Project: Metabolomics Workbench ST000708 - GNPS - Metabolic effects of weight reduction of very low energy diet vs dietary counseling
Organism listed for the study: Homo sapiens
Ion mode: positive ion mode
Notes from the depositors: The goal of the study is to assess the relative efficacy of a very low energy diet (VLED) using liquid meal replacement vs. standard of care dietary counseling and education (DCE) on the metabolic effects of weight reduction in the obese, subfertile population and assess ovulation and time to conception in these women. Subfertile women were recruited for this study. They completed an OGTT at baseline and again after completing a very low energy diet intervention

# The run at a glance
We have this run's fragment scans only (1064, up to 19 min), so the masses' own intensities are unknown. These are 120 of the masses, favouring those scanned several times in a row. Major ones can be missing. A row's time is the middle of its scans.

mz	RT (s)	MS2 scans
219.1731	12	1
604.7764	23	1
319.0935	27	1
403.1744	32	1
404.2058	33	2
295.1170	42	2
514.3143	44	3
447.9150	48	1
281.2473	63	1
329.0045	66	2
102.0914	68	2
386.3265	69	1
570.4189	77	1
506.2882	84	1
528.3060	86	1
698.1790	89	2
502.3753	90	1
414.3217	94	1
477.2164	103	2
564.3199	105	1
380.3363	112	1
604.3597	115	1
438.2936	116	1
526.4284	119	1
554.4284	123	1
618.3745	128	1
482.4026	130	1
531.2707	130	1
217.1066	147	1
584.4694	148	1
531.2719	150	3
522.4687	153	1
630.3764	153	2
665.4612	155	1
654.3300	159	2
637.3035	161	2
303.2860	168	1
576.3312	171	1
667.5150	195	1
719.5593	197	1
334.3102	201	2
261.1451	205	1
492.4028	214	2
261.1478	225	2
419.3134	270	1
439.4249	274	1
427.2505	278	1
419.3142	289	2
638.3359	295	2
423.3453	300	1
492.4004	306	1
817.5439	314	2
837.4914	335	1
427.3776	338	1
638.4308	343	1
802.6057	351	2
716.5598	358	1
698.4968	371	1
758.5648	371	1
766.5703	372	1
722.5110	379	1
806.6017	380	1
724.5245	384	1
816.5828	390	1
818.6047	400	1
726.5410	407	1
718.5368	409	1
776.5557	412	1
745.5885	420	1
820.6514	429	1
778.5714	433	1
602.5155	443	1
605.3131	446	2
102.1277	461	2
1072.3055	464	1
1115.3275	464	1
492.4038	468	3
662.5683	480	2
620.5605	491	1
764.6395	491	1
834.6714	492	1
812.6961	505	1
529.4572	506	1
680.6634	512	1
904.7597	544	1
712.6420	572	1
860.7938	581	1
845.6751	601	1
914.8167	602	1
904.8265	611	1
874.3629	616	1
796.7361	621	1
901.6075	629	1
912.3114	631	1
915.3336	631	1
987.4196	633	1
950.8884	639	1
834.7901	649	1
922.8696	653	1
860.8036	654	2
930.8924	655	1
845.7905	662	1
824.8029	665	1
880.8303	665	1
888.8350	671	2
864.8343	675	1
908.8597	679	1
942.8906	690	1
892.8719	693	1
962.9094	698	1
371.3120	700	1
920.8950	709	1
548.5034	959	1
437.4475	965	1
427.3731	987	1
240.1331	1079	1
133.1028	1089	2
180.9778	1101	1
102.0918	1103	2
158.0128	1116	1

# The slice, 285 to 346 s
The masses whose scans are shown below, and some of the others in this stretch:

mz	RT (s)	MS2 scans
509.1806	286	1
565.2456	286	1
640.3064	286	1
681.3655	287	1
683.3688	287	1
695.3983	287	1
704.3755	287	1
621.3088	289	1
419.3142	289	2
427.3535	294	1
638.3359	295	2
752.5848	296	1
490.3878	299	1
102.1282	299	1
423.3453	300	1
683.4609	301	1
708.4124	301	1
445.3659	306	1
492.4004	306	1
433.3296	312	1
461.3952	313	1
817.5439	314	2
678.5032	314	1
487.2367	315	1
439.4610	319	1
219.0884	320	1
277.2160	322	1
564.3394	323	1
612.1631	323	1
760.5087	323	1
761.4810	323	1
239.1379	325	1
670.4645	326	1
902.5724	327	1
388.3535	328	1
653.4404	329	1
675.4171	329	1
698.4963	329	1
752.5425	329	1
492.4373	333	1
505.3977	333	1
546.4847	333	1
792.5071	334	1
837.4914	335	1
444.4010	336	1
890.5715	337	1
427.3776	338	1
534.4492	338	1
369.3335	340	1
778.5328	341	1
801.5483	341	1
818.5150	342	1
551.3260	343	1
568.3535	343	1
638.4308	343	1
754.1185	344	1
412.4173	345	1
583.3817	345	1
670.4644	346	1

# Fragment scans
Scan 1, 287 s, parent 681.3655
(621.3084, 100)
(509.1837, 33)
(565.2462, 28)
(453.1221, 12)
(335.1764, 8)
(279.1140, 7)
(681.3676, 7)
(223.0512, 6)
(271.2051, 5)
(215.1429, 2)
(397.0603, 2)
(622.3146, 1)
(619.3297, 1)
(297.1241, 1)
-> Tentative formulas, best first: C30H58NaO15+ 0.09.

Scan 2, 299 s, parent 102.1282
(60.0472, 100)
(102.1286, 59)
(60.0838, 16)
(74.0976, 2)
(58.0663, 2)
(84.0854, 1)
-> Ion formula probably C6H16N+. Much of the strong signal is not assigned to this ion.

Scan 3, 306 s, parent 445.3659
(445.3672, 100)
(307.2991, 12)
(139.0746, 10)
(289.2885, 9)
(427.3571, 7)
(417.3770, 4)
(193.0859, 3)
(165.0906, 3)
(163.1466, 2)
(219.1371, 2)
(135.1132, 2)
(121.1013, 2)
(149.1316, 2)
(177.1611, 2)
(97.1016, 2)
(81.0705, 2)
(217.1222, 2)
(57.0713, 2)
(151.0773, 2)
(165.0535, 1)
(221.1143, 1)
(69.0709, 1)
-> The ion is C29H49O3+.

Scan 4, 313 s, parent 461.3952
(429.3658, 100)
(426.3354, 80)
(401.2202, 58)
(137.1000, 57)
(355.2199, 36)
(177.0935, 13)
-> Ion formula probably C30H53O3+. This scan alone may not settle the call.

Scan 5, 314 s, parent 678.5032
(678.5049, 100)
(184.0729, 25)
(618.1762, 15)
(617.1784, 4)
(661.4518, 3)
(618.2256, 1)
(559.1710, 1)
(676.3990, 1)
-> Level 3: PC 28:0 | C36H72NO8P | [M+H]+.

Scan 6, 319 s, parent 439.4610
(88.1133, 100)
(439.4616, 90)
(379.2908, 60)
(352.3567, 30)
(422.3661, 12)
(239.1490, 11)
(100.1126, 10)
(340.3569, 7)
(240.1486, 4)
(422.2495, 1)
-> Ion formula probably C28H59N2O+. This scan alone may not settle the call.

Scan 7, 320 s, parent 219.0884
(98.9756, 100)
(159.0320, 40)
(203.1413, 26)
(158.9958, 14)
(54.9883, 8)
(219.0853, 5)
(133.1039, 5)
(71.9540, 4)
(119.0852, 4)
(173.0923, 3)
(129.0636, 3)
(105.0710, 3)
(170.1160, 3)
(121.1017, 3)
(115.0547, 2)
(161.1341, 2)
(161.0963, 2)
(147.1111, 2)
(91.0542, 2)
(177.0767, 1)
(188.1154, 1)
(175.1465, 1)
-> Reads as metal adduct ion. This scan alone may not settle the call.

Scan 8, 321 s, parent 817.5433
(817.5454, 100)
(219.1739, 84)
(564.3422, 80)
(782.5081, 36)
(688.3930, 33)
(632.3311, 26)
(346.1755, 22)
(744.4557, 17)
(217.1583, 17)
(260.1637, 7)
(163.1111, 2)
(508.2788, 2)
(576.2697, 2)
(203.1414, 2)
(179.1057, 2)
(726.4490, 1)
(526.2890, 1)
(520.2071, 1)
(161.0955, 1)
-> Precursor loses H2O + NH3 to 782.5081. Peaks explained: 782.5081 C48H68N3O6+, 688.3930 C40H54N3O7+, 564.3422 C33H46N3O5+, 219.1739 C15H23O+. Ion C48H73N4O7+, likely [M+NH4]+ of C48H69N3O7; structure open. Likely class: Benzene and substituted derivatives.
Possible structures for C48H69N3O7 [M+NH4]+ (probability):
CC(C)(C)c1cc(Cn2c(=O)n(Cc3cc(C(C)(C)C)c(O)c(C(C)(C)C)c3)c(=O)n(C(O)c3cc(C(C)(C)C)c(O)c(C(C)(C)C)c3)c2=O)cc(C(C)(C)C)c1O (in silico): 0.12
CC(C)(C)c1cc(Cn2c(=O)n(Cc3cc(C(C)(C)C)c(O)c(C(C)(C)C)c3)c(=O)n(Cc3cc(C(C)(C)C)c(O)c(C(C)(C)CO)c3)c2=O)cc(C(C)(C)C)c1O (in silico): 0.04
none of these: 0.84

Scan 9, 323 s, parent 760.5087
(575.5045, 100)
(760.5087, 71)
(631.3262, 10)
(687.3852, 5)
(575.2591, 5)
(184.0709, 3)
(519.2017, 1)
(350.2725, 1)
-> Fragments are those of a phosphatidylserine. Mass fits PS 34:2, C40H74NO10P, as [M+H]+.

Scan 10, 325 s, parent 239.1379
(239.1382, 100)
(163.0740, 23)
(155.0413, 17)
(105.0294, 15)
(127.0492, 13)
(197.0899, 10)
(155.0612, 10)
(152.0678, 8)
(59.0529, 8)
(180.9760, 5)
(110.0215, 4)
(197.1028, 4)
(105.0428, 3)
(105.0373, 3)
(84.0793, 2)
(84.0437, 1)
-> Ion formula probably C12H19N2O3+. This spectrum alone may not be enough to confirm it.

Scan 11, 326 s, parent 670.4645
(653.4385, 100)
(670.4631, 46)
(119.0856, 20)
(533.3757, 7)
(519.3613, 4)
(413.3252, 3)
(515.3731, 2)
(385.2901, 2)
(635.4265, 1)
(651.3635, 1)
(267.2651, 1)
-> Precursor loses NH3 to 653.4385. Ion C40H64NO7+, likely [M+NH4]+ of C40H60O7; structure open.

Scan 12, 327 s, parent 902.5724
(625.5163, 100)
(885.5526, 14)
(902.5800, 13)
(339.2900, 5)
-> Assigned ions: 885.5526 C47H82O13P+, 339.2900 C21H39O3+. Ion C47H85NO13P+, likely [M+NH4]+ of C47H81O13P; structure open. Likely class: Glycerophospholipids.

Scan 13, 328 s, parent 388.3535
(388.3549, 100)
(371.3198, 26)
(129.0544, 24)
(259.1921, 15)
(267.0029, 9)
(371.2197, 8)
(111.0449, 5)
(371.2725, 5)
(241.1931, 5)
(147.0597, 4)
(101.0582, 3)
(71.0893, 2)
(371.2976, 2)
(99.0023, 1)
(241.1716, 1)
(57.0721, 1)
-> The ion is C24H47NNaO+. This ion alone may not settle the call.

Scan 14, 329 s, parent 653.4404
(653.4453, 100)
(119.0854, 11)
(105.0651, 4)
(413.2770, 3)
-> Appears at about the same time as scan 11, and the two masses fit one molecule, C40H60O7, as [M+NH4]+ there and [M+H]+ here. So this ion is probably C40H61O7+.

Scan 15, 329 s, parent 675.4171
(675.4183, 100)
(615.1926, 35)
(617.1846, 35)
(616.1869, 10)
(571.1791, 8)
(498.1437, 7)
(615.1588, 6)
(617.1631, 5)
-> Comes out with scan 11, and together they fit one molecule, C40H60O7, as [M+NH4]+ there and [M+Na]+ here. So this ion is probably C40H60NaO7+.

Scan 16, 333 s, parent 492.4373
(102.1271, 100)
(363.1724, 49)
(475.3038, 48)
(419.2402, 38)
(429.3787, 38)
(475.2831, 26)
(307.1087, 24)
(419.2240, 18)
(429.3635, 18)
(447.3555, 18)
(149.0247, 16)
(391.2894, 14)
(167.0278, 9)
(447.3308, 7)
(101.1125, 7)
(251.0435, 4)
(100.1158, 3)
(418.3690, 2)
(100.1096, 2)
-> Ion formula probably C31H58NO3+. This scan alone may not settle the call.

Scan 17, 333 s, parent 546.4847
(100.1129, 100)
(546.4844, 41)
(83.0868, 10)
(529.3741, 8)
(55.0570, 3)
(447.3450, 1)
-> Fragments with one fitting formula: 100.1129 C6H14N+. Tentative formulas, best first: C35H64NO3+ 0.41.

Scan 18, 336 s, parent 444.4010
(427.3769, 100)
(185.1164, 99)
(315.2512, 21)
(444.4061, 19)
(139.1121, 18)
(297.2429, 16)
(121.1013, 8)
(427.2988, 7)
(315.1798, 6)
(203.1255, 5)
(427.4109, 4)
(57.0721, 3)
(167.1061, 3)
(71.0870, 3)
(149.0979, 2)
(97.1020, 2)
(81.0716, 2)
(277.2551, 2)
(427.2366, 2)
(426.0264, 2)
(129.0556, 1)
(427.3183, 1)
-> Ion C26H54NO4+, likely [M+NH4]+ of C26H50O4; structure open. Likely class: Fatty Acyls.

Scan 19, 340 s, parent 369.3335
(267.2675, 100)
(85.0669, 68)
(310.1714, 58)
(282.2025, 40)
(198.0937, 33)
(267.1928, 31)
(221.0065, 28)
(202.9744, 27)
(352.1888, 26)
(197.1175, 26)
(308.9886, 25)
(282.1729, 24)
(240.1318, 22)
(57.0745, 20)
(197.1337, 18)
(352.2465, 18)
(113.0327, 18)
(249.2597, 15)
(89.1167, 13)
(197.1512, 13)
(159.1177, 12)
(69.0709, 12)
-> Fragments with one fitting formula: 159.1177 C12H15+, 69.0709 C5H9+.

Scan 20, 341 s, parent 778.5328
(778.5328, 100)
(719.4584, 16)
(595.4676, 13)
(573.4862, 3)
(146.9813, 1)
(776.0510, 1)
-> Precursor loses C3H9N to 719.4584. Ion formula probably C42H78NNaO8P+.

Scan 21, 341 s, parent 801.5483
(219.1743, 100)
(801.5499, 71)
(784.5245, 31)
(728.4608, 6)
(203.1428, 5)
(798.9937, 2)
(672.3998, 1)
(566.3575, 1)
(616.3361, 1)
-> Precursor loses NH3 to 784.5245. Tentatively Irganox 3114, CC(C)(C)c1cc(Cn2c(=O)n(Cc3cc(C(C)(C)C)c(O)c(C(C)(C)C)c3)c(=O)n(Cc3cc(C(C)(C)C)c(O)c(C(C)(C)C)c3)c2=O)cc(C(C)(C)C)c1O (C48H69N3O6, [M+NH4]+). Likely class: Benzene and substituted derivatives.
Possible structures for C48H69N3O6 [M+NH4]+ (probability):
Irganox 3114, CC(C)(C)c1cc(Cn2c(=O)n(Cc3cc(C(C)(C)C)c(O)c(C(C)(C)C)c3)c(=O)n(Cc3cc(C(C)(C)C)c(O)c(C(C)(C)C)c3)c2=O)cc(C(C)(C)C)c1O: 0.66
none of these: 0.34

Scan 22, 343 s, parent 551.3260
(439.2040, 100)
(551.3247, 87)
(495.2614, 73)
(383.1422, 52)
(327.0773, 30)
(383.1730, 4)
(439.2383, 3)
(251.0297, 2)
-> Assigned ions: 439.2040 C26H32O4P+, 383.1422 C22H24O4P+, 327.0773 C18H16O4P+. Tentatively bis(2,4-ditert-butylphenyl) phenyl phosphate, CC(C)(C)c1ccc(OP(=O)(Oc2ccccc2)Oc2ccc(C(C)(C)C)cc2C(C)(C)C)c(C(C)(C)C)c1 (C34H47O4P, [M+H]+). Likely class: Organic phosphoric acids and derivatives.
Possible structures for C34H47O4P [M+H]+ (probability):
bis(2,4-ditert-butylphenyl) phenyl phosphate, CC(C)(C)c1ccc(OP(=O)(Oc2ccccc2)Oc2ccc(C(C)(C)C)cc2C(C)(C)C)c(C(C)(C)C)c1: 0.55
none of these: 0.45

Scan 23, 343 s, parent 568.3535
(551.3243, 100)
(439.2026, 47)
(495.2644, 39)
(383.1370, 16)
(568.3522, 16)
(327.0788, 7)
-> Appears at about the same time as scan 22, and together they fit one molecule, C34H47O4P, as [M+H]+ there and [M+NH4]+ here. So this ion is probably C34H51NO4P+.
Possible structures for C34H47O4P [M+NH4]+ (probability):
bis(2,4-ditert-butylphenyl) phenyl phosphate, CC(C)(C)c1ccc(OP(=O)(Oc2ccccc2)Oc2ccc(C(C)(C)C)cc2C(C)(C)C)c(C(C)(C)C)c1: 0.22
CC(C)(C)c1ccc(OP(=O)(Oc2ccc(C(C)(C)C)cc2)Oc2ccc(C(C)(C)C)cc2C(C)(C)C)cc1 (in silico): 0.12
none of these: 0.66

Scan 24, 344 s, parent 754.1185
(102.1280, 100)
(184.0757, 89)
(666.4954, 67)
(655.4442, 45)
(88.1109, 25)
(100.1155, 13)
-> Fragments with one fitting formula: 102.1280 C6H16N+, 88.1109 C5H14N+.

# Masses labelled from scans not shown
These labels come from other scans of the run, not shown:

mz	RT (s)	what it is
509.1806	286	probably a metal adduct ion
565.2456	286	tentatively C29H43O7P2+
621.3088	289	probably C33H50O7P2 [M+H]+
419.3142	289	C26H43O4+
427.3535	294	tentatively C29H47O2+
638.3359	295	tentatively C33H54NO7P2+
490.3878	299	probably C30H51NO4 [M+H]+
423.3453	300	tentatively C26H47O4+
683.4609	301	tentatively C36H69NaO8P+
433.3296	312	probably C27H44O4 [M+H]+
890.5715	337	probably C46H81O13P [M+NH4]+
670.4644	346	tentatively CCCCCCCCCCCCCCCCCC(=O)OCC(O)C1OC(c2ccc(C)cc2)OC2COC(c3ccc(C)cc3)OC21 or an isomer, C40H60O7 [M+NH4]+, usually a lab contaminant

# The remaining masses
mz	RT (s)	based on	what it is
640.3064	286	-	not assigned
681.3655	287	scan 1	not assigned
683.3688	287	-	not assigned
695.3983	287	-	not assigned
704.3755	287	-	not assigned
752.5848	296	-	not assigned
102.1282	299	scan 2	tentatively C6H16N+ (the spectrum may be mixed)
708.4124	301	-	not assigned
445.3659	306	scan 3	C29H49O3+
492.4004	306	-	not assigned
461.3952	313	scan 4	tentatively C30H53O3+
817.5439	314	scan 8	probably C48H69N3O7 [M+NH4]+
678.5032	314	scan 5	PC 28:0, C36H72NO8P [M+H]+
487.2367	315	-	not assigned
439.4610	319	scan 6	tentatively C28H59N2O+
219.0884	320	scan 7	probably a metal adduct ion
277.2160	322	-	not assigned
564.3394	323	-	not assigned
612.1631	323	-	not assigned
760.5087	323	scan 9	PS 34:2, C40H74NO10P [M+H]+
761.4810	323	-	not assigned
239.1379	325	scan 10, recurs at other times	tentatively C12H19N2O3+ (perhaps background, or a peak's tail)
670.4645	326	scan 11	probably C40H60O7 [M+NH4]+
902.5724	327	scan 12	probably C47H81O13P [M+NH4]+
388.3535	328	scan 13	probably C24H47NNaO+
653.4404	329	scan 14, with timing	probably [M+H]+ of the molecule that gives 670.4645 (C40H60O7)
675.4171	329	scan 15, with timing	probably [M+Na]+ of the molecule that gives 670.4645 (C40H60O7)
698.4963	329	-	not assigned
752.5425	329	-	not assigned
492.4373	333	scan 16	tentatively C31H58NO3+
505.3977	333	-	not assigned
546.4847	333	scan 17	not assigned
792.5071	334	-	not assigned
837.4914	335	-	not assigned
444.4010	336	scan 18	probably C26H50O4 [M+NH4]+
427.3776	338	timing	probably [M+H]+ of the molecule that gives 444.4010 (C26H50O4)
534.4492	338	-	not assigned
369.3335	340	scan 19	not assigned
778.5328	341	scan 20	tentatively C42H78NNaO8P+
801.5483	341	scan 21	tentatively Irganox 3114, C48H69N3O6 [M+NH4]+, usually a lab contaminant
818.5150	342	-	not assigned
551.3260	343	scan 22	tentatively bis(2,4-ditert-butylphenyl) phenyl phosphate, C34H47O4P [M+H]+, usually a lab contaminant
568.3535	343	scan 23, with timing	probably [M+NH4]+ of the molecule that gives 551.3260 (tentatively bis(2,4-ditert-butylphenyl) phenyl phosphate), usually a lab contaminant
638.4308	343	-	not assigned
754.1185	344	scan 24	not assigned
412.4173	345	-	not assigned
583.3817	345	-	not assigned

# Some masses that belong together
- At 326 s, 3 masses probably come from one molecule, C40H60O7: 670.4645 [M+NH4]+, 653.4404 [M+H]+ and 675.4171 [M+Na]+.
- At 336 s, 2 masses probably come from one molecule, C26H50O4: 444.4010 [M+NH4]+ and 427.3776 [M+H]+.
- At 343 s, 2 masses probably come from one molecule, tentatively bis(2,4-ditert-butylphenyl) phenyl phosphate (C34H47O4P), usually a lab contaminant: 551.3260 [M+H]+ and 568.3535 [M+NH4]+.